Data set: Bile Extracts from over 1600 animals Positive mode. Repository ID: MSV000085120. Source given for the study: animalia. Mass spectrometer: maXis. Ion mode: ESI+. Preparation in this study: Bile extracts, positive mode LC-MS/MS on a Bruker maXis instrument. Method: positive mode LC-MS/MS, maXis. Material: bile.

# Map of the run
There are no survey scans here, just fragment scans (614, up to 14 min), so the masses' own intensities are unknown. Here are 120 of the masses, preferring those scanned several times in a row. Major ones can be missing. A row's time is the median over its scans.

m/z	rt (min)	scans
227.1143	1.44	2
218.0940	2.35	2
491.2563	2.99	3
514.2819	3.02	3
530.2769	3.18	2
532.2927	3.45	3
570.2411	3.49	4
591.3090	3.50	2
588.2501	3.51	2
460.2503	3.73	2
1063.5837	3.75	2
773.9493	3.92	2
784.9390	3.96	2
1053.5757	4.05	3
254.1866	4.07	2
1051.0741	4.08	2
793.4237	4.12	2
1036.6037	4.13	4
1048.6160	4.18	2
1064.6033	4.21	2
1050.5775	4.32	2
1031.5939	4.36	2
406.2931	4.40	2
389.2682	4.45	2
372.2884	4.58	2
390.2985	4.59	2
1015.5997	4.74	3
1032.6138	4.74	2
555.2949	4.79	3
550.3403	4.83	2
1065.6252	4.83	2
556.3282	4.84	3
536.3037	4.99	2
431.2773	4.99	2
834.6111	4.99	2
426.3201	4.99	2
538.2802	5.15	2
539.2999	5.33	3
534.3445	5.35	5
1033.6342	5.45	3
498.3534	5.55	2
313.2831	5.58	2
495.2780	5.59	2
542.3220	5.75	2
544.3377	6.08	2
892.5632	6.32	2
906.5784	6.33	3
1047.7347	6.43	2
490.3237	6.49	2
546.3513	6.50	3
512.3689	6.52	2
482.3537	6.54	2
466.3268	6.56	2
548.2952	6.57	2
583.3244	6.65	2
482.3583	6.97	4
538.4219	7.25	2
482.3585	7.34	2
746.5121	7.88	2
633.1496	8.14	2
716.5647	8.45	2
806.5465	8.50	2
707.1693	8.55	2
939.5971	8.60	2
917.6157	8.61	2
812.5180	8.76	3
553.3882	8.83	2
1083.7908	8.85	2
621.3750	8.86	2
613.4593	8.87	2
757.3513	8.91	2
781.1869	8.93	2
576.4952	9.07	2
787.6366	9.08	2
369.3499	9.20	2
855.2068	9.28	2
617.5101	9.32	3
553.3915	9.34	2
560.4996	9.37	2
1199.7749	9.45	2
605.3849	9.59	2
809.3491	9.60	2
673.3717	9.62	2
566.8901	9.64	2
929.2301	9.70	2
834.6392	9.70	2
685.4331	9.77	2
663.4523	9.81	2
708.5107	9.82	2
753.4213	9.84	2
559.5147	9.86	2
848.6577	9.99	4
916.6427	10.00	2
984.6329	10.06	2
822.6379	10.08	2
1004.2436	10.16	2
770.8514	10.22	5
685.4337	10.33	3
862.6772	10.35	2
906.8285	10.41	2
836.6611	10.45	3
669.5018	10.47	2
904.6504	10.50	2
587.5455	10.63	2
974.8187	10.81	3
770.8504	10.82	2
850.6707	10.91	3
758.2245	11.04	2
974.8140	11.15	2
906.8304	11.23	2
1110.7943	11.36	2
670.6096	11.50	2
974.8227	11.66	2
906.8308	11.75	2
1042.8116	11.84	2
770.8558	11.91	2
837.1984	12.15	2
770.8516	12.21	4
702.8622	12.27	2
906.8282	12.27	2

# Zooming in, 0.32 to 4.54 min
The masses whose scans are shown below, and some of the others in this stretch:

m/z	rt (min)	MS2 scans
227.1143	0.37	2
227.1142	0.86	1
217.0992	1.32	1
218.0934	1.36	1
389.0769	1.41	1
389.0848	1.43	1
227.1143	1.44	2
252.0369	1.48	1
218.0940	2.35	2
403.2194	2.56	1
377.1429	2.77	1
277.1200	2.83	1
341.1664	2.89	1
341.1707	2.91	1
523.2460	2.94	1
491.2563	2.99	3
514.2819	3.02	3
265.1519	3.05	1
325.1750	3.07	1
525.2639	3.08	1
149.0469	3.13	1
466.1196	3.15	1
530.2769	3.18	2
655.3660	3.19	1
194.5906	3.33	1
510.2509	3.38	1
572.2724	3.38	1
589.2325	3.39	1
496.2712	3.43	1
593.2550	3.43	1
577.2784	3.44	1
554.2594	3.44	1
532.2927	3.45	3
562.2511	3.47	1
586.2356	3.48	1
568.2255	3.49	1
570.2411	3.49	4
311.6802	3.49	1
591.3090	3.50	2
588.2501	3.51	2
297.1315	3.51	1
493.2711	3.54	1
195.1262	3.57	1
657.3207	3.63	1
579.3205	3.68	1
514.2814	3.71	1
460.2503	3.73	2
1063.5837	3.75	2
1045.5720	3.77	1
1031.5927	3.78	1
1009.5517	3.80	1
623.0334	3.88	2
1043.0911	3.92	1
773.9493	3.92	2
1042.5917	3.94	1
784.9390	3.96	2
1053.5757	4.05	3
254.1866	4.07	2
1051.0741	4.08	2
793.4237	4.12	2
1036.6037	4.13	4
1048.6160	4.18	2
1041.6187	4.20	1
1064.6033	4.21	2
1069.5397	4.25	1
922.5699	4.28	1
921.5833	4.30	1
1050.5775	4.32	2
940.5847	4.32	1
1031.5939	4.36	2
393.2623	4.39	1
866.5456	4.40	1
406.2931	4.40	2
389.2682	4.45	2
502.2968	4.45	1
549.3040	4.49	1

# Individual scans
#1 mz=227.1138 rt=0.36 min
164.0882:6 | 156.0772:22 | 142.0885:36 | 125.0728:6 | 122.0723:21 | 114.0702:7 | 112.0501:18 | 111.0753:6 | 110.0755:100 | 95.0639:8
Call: Ion formula C9H15N4O3+; adduct and structure open. Some main peaks are unassigned, so the spectrum may be mixed.

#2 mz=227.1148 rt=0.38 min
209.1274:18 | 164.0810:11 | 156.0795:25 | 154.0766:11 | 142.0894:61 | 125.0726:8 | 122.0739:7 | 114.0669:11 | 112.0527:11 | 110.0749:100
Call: Ion formula C9H15N4O3+; adduct and structure open. A better scan would help confirm this. Some main peaks are unassigned, so the spectrum may be mixed.

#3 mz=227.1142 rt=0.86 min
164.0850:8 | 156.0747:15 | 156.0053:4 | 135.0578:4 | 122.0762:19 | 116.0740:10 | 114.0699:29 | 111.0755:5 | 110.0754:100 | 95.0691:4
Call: Ion formula C9H15N4O3+; adduct and structure open. A better scan would help confirm this. Some main peaks are unassigned, so the spectrum may be mixed.

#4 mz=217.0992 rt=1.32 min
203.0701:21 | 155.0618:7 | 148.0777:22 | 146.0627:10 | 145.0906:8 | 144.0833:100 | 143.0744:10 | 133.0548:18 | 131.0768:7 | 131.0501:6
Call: Tentative formulas, best first: C9H17N2O2S+ 0.09.

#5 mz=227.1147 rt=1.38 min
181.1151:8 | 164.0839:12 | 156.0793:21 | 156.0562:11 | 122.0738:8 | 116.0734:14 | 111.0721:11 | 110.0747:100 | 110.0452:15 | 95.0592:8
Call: C9H15N4O3+; most likely C9H14N4O3 as [M+H]+. No structure assigned.
Fragment ions:
  95.0592: C5H7N2+
  156.0562: C9H6N3+
  164.0839: C8H10N3O+ (CH5NO2 lost)
Possible structures for C9H14N4O3 [M+H]+ (probability):
  Carnosine, NCCC(=O)NC(Cc1cnc[nH]1)C(=O)O (13%)
  something else (87%)

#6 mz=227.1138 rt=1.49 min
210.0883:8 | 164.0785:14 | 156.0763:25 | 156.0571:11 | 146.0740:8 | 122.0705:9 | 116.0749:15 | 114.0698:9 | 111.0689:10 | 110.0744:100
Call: C9H15N4O3+; most likely C9H14N4O3 as [M+H]+. No structure assigned.
Fragment ions:
  122.0705: C6H8N3+
  156.0571: C9H6N3+
  156.0763: C6H10N3O2+ (C3H5NO lost)
  210.0883: C9H12N3O3+ (NH3 lost)
Possible structures for C9H14N4O3 [M+H]+ (probability):
  Carnosine, NCCC(=O)NC(Cc1cnc[nH]1)C(=O)O (13%)
  something else (87%)

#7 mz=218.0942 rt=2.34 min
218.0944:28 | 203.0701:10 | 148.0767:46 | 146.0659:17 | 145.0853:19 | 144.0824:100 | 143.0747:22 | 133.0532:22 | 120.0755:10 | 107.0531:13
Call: Tentative composition C11H12N3O2+.
Fragment ions:
  144.0824: C10H10N+ (CH2N2O2 lost)
  148.0767: C9H10NO+ (C2H2N2O lost)
  218.0944: precursor

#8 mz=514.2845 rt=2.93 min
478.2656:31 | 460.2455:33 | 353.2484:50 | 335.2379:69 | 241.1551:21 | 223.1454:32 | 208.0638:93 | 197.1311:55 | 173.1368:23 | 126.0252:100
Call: C26H44NO7S+; most likely C26H43NO7S as [M+H]+. No structure assigned. Class: Steroids and steroid derivatives. A better scan would help confirm this.
Fragment ions:
  173.1368: C10H21S+
  197.1311: C15H17+
  208.0638: C7H14NO4S+
  478.2656: C26H40NO5S+ (2 H2O lost)
Possible structures for C26H43NO7S [M+H]+ (probability):
  7-oxo-taurodeoxycholate, CC(CCC(=O)NCCS(=O)(=O)O)C1CCC2C3C(=O)CC4CC(O)CCC4(C)C3CC(O)C12C (8%)
  CC(CCC(=O)NCCS(=O)(=O)O)C1CCC2C3C(=O)C(O)C4CC(O)CCC4(C)C3CCC12C (in silico) (4%)
  something else (88%)

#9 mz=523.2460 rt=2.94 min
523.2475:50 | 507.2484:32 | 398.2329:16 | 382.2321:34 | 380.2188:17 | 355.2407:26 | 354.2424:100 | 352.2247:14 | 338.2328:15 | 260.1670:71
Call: Neutral losses: C2H8NO4P to 382.2321. Tentative formulas, best first: C26H39N2O7S+ 0.25.

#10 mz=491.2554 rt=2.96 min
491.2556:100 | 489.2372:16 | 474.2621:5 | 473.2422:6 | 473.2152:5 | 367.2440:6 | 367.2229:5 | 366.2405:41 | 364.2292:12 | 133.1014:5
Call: Tentative formulas, best first: C29H35N2O5+ 0.08.

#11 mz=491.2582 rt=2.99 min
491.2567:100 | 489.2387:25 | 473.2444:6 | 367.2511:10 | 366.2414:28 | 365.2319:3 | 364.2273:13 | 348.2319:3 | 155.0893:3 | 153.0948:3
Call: Tentative formulas, best first: C26H39N2O5S+ 0.09.

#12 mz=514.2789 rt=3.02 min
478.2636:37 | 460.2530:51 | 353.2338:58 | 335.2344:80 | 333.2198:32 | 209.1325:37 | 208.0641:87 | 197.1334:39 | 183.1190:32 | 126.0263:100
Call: Ion formula C26H44NO7S+; adduct and structure open.
Fragment ions:
  197.1334: C15H17+
  208.0641: C7H14NO4S+
  209.1325: C16H17+
  333.2198: C24H29O+
  335.2344: C24H31O+
  460.2530: C26H38NO4S+ (3 H2O lost)
  478.2636: C26H40NO5S+ (2 H2O lost)

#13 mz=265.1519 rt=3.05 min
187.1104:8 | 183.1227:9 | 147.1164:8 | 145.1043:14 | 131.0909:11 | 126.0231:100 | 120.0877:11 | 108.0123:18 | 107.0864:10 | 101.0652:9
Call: Tentative composition C14H21N2O3+. This spectrum alone may not be enough to confirm it.
Fragment ions:
  107.0864: C8H11+
  147.1164: C11H15+

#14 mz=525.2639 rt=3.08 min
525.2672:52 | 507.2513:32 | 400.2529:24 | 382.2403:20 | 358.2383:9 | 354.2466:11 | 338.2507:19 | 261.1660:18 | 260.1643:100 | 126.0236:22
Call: No annotation.

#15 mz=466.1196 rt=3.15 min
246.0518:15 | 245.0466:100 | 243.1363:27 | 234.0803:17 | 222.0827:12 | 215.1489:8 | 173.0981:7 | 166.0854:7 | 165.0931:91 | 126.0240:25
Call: C18H28NO9S2+; most likely C18H27NO9S2 as [M+H]+. No structure assigned.
Fragment ions:
  126.0240: C2H8NO3S+
  166.0854: C9H12NO2+
  173.0981: C12H13O+
  215.1489: C12H23OS+
  234.0803: C9H16NO4S+
  243.1363: C16H19O2+
Possible structures for C18H27NO9S2 [M+H]+ (probability):
  Cc1c(C)c2c(c(C)c1OS(=O)(=O)O)CCC(C)(CCC(=O)NCCS(=O)(=O)O)O2 (in silico) (22%)
  something else (78%)

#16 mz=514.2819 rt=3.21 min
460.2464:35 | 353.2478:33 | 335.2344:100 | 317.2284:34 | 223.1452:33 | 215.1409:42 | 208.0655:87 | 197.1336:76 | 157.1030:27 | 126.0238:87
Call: C26H44NO7S+; most likely C26H43NO7S as [M+H]+. No structure assigned.
Fragment ions:
  126.0238: C2H8NO3S+
  157.1030: C12H13+
  197.1336: C15H17+
  208.0655: C7H14NO4S+
  335.2344: C24H31O+
  353.2478: C24H33O2+
Possible structures for C26H43NO7S [M+H]+ (probability):
  7-oxo-taurodeoxycholate, CC(CCC(=O)NCCS(=O)(=O)O)C1CCC2C3C(=O)CC4CC(O)CCC4(C)C3CC(O)C12C (13%)
  something else (87%)

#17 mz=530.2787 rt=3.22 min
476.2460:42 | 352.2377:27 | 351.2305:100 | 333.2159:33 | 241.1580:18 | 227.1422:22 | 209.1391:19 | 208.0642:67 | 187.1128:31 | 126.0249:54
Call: C26H44NO8S+; most likely C26H43NO8S as [M+H]+. No structure assigned.
Fragment ions:
  187.1128: C13H15O+
  208.0642: C7H14NO4S+
  209.1391: C9H21O5+
  227.1422: C16H19O+
  241.1580: C17H21O+
  351.2305: C24H31O2+
  352.2377: C16H34NO7+
  476.2460: C26H38NO5S+ (3 H2O lost)
Possible structures for C26H43NO8S [M+H]+ (probability):
  CC(CCC(=O)NCCS(=O)(=O)O)C1CCC2C3C(O)C(O)C4CC(=O)CCC4(C)C3CC(O)C12C (19%)
  something else (81%)

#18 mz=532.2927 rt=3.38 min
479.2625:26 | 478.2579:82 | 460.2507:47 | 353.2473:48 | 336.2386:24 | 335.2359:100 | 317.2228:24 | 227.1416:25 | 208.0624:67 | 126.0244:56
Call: C26H46NO8S+; most likely C26H45NO8S as [M+H]+. No structure assigned. Class: Steroids and steroid derivatives.
Fragment ions:
  227.1416: C16H19O+
  335.2359: C24H31O+
  353.2473: C24H33O2+
  460.2507: C26H38NO4S+
Possible structures for C26H45NO8S [M+H]+ (probability):
  CC(CCC(=O)NCCS(=O)(=O)O)C1CCC2C3C(O)CC4C(O)C(O)CCC4(C)C3CC(O)C12C (5%)
  CC(CCC(=O)NCCS(=O)(=O)O)C1CCC2C3C(O)C(O)C4CC(O)CCC4(C)C3CC(O)C12C (in silico) (4%)
  CC(CCC(=O)NCCS(=O)(=O)O)C1CCC2(O)C3C(O)CC4CC(O)CC(O)C4(C)C3CCC12C (4%)
  something else (87%)

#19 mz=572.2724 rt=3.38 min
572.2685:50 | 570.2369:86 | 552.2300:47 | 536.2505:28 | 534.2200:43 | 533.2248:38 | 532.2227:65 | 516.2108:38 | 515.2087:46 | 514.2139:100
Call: Neutral losses: 2 H2O to 536.2505, C4H8 to 516.2108.

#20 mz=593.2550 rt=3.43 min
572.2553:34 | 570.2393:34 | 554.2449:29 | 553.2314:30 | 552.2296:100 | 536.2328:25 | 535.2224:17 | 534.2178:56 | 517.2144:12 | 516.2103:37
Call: Tentative composition C29H38N4NaO8+. Another ion of the same compound would help confirm this.
Fragment ions:
  534.2178: C27H33N3NaO7+ (C2H5NO lost)
  552.2296: C27H35N3NaO8+ (C2H3N lost)
  554.2449: C27H37N3NaO8+ (C2HN lost)

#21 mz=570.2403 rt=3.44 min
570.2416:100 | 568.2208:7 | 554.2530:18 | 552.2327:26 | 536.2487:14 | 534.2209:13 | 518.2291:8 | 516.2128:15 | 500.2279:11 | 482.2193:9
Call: Neutral losses: H2O to 552.2327, 2 H2O to 534.2209, 3 H2O to 516.2128. Tentative formulas, best first: C34H37NO5P+ 0.25.

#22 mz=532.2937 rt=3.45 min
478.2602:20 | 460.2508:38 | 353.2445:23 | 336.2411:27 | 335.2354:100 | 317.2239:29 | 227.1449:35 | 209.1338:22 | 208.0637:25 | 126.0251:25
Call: C26H46NO8S+; most likely C26H45NO8S as [M+H]+. No structure assigned.
Fragment ions:
  208.0637: C7H14NO4S+
  209.1338: C16H17+
  317.2239: C24H29+
  335.2354: C24H31O+
  460.2508: C26H38NO4S+
  478.2602: C26H40NO5S+ (3 H2O lost)
Possible structures for C26H45NO8S [M+H]+ (probability):
  CC(CCC(=O)NCCS(=O)(=O)O)C1CCC2(O)C3C(O)CC4CC(O)CC(O)C4(C)C3CCC12C (4%)
  CC(CCC(=O)NCCS(=O)(=O)O)C1CCC2C3C(O)C(O)C4CC(O)CCC4(C)C3CC(O)C12C (in silico) (3%)
  CC(CCC(=O)NCCS(=O)(=O)O)C1CCC2C3C(O)CC4CC(O)CC(O)C4(C)C3CC(O)C12C (in silico) (3%)
  something else (90%)

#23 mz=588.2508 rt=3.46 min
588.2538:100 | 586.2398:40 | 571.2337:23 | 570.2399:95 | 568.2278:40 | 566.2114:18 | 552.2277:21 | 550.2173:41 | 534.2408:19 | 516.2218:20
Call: Neutral losses: H2O to 570.2399. Tentative formulas, best first: C22H43N3O13P+ 0.29; C36H34N3O5+ 0.08.

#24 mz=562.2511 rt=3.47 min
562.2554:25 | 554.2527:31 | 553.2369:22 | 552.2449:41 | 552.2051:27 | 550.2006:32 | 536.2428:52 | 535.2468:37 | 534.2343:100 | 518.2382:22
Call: Tentative composition C26H44NO8S2+. A better scan would help confirm this.

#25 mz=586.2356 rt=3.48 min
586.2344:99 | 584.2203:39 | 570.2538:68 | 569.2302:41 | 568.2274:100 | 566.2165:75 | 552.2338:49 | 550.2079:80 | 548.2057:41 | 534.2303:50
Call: Formula only (level 4): C34H28FN7O2, [M+H]+.
Fragment ions:
  568.2274: C34H27FN7O+ (H2O lost)
  586.2344: precursor

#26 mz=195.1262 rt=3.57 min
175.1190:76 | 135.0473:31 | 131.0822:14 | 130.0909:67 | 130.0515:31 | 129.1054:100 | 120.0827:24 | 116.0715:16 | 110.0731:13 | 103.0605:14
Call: By mass alone: 116.0715 C5H10NO2+.

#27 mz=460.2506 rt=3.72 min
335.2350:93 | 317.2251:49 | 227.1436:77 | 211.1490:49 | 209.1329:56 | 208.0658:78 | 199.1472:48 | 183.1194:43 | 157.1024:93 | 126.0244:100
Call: Tentative composition C26H38NO4S+. May be an in-source fragment.
Fragment ions:
  157.1024: C12H13+
  199.1472: C15H19+
  208.0658: C7H14NO4S+
  209.1329: C16H17+
  211.1490: C16H19+
  227.1436: C16H19O+
  317.2251: C24H29+
  335.2350: C24H31O+

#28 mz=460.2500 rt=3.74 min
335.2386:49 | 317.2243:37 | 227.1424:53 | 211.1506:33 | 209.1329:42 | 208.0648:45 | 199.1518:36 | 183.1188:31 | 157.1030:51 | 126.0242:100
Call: Ion formula C26H38NO4S+; adduct and structure open. May be an in-source fragment.
Fragment ions:
  157.1030: C12H13+
  199.1518: C12H23S+
  208.0648: C7H14NO4S+
  209.1329: C16H17+
  227.1424: C16H19O+
  317.2243: C24H29+

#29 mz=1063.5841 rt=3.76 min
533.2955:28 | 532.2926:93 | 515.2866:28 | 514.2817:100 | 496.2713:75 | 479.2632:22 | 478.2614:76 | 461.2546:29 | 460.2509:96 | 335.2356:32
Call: Ion formula C52H91N2O16S2+; adduct and structure open.

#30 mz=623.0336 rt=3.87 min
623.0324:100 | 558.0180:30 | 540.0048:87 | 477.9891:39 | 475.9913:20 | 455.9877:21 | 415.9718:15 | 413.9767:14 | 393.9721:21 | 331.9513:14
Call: Tentative formulas, best first: C22H23O17S2+ 0.09.

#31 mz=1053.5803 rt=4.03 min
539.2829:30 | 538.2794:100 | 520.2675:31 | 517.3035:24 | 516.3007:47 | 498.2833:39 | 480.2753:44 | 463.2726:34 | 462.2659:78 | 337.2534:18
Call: Ion formula C52H90N2NaO14S2+; adduct and structure open.

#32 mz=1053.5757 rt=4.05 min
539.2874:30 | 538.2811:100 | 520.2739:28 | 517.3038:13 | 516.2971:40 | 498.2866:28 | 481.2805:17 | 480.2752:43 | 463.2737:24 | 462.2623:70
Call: Ion formula C52H90N2NaO14S2+; adduct and structure open.

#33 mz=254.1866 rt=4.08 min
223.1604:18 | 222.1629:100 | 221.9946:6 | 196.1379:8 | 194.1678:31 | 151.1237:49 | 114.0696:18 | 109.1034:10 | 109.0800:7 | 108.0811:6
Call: C13H24N3O2+; most likely C13H23N3O2 as [M+H]+. No structure assigned.
Fragment ions:
  108.0811: C7H10N+
  151.1237: C9H15N2+
  222.1629: C12H20N3O+ (CH4O lost)

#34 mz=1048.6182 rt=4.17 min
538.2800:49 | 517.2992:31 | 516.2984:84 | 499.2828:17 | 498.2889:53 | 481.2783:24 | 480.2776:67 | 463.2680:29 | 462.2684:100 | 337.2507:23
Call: Ion formula C52H94N3O14S2+; adduct and structure open. Another ion of the same compound would help confirm this.

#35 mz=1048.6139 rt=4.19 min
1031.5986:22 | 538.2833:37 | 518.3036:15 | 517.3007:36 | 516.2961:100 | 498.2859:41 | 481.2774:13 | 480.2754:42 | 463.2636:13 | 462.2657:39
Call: Ion formula C52H94N3O14S2+; adduct and structure open. Another ion of the same compound would help confirm this.
Fragment ions:
  1031.5986: C52H91N2O14S2+ (NH3 lost)

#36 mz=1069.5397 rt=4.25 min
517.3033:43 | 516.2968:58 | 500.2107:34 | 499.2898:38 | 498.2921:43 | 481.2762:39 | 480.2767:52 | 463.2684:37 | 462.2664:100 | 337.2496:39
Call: Ion formula C52H90KN2O14S2+; adduct and structure open. Another ion of the same compound would help confirm this.

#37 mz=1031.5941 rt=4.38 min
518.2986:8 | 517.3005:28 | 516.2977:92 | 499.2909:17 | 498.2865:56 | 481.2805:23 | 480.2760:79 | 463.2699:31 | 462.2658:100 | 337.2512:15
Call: Ion formula C52H91N2O14S2+; adduct and structure open.

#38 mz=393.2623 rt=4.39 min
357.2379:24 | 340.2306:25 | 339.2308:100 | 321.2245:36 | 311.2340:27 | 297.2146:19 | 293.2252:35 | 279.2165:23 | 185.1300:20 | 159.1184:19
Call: Ion formula C23H37O5+; adduct and structure open. Class: Steroids and steroid derivatives.
Fragment ions:
  159.1184: C12H15+
  279.2165: C14H31O5+
  293.2252: C22H29+
  321.2245: C23H29O+
  339.2308: C23H31O2+ (3 H2O lost)
Possible structures for C23H36O5 [M+H]+ (probability):
  20,22-dihydrodigoxigenin, CC12CCC(O)CC1CCC1C2CC(O)C2(C)C(C3COC(=O)C3)CCC12O (15%)
  CC(CCC(=O)O)C1CCC2C3CCC4CC(O)CCC4(C)C3C(=O)C(O)C12 (10%)
  CC(CCC(=O)O)C1CCC2C3C(O)C=C4CC(O)CCC4C3CC(O)C12C (6%)
  something else (69%)

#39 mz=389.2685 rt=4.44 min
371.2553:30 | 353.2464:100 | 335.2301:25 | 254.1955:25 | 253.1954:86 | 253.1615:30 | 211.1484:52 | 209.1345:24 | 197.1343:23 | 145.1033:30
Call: Ion formula C24H37O4+; adduct and structure open.
Fragment ions:
  145.1033: C11H13+
  197.1343: C15H17+
  209.1345: C16H17+
  211.1484: C16H19+
  253.1954: C19H25+
  353.2464: C24H33O2+ (2 H2O lost)
  371.2553: C24H35O3+ (H2O lost)

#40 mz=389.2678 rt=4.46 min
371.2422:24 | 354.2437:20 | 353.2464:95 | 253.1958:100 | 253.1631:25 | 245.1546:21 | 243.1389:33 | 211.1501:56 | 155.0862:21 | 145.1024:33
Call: Ion formula C24H37O4+; adduct and structure open.
Fragment ions:
  145.1024: C11H13+
  155.0862: C12H11+
  211.1501: C16H19+
  243.1389: C16H19O2+
  245.1546: C16H21O2+
  253.1958: C19H25+
  353.2464: C24H33O2+ (2 H2O lost)

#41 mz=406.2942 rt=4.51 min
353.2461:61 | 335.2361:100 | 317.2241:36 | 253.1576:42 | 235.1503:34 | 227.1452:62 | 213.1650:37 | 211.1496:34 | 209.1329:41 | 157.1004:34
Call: [M+H]+ of C24H39NO4; best candidate, uncertain: CC(CCC(N)=O)C1CCC2C3C(O)CC4CC(O)CCC4(C)C3CC(=O)C12C.
Fragment ions:
  157.1004: C12H13+
  209.1329: C16H17+
  211.1496: C16H19+
  213.1650: C16H21+
  317.2241: C24H29+
  335.2361: C24H31O+
  353.2461: C24H33O2+ (2 H2O + NH3 lost)
Possible structures for C24H39NO4 [M+H]+ (probability):
  CC(CCC(N)=O)C1CCC2C3C(O)CC4CC(O)CCC4(C)C3CC(=O)C12C (50%)
  something else (50%)

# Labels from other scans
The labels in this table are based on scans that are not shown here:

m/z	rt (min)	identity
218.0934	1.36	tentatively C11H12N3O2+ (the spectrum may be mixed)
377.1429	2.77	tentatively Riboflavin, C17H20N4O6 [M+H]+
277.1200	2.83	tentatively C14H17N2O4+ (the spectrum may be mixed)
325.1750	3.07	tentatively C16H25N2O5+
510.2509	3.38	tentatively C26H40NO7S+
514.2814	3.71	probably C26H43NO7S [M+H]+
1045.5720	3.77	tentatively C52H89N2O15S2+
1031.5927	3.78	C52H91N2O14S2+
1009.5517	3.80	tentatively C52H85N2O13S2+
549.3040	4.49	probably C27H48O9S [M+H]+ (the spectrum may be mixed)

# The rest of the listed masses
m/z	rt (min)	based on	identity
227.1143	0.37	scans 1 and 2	probably C9H15N4O3+ (the spectrum may be mixed)
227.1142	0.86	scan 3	probably C9H15N4O3+ (the spectrum may be mixed)
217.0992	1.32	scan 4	unassigned
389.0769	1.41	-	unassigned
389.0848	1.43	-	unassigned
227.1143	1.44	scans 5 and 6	probably C9H14N4O3 [M+H]+
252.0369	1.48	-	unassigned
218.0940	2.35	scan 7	tentatively C11H12N3O2+
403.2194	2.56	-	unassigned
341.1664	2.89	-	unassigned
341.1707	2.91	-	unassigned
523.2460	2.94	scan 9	unassigned
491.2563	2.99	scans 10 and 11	unassigned
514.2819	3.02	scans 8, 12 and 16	probably C26H43NO7S [M+H]+
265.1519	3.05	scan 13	tentatively C14H21N2O3+
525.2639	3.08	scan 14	unassigned
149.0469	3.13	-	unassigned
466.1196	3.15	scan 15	probably C18H27NO9S2 [M+H]+
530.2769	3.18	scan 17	probably C26H43NO8S [M+H]+
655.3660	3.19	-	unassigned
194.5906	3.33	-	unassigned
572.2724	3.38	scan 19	unassigned
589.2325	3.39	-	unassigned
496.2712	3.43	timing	probably [M+H-2H2O]+ of the molecule that gives 532.2927 (C26H45NO8S)
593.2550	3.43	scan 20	tentatively C29H38N4NaO8+
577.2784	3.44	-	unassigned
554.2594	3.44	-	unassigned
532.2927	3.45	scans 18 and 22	probably C26H45NO8S [M+H]+
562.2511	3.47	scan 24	tentatively C26H44NO8S2+
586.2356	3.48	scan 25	probably C34H28FN7O2 [M+H]+
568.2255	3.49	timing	probably [M+H-H2O]+ of the molecule that gives 586.2356 (C34H28FN7O2)
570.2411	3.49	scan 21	unassigned
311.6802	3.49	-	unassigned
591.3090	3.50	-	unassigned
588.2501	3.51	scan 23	unassigned
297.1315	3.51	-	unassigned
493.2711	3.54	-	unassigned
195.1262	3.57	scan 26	unassigned
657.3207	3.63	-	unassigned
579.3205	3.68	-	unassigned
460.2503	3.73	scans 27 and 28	tentatively C26H38NO4S+
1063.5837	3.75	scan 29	C52H91N2O16S2+
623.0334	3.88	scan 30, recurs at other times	unassigned (perhaps background, or a peak's tail)
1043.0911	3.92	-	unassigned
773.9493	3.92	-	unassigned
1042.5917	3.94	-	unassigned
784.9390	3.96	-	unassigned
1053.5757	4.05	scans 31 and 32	C52H90N2NaO14S2+
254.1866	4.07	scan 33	probably C13H23N3O2 [M+H]+
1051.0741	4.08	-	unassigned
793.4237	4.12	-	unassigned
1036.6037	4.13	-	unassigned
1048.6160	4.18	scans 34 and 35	probably C52H94N3O14S2+
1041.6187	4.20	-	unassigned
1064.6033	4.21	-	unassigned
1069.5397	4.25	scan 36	probably C52H90KN2O14S2+
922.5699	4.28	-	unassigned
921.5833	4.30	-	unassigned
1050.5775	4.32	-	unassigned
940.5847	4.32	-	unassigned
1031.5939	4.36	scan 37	C52H91N2O14S2+
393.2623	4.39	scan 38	C23H37O5+
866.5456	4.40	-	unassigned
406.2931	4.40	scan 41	tentatively CC(CCC(N)=O)C1CCC2C3C(O)CC4CC(O)CCC4(C)C3CC(=O)C12C, C24H39NO4 [M+H]+
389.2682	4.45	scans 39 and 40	C24H37O4+
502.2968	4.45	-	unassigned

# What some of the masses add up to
- At 3.45 min, 2 masses probably come from one molecule, C26H45NO8S: 532.2927 [M+H]+ and 496.2712 [M+H-2H2O]+.
- At 3.48 min, 2 masses probably come from one molecule, C34H28FN7O2: 586.2356 [M+H]+ and 568.2255 [M+H-H2O]+.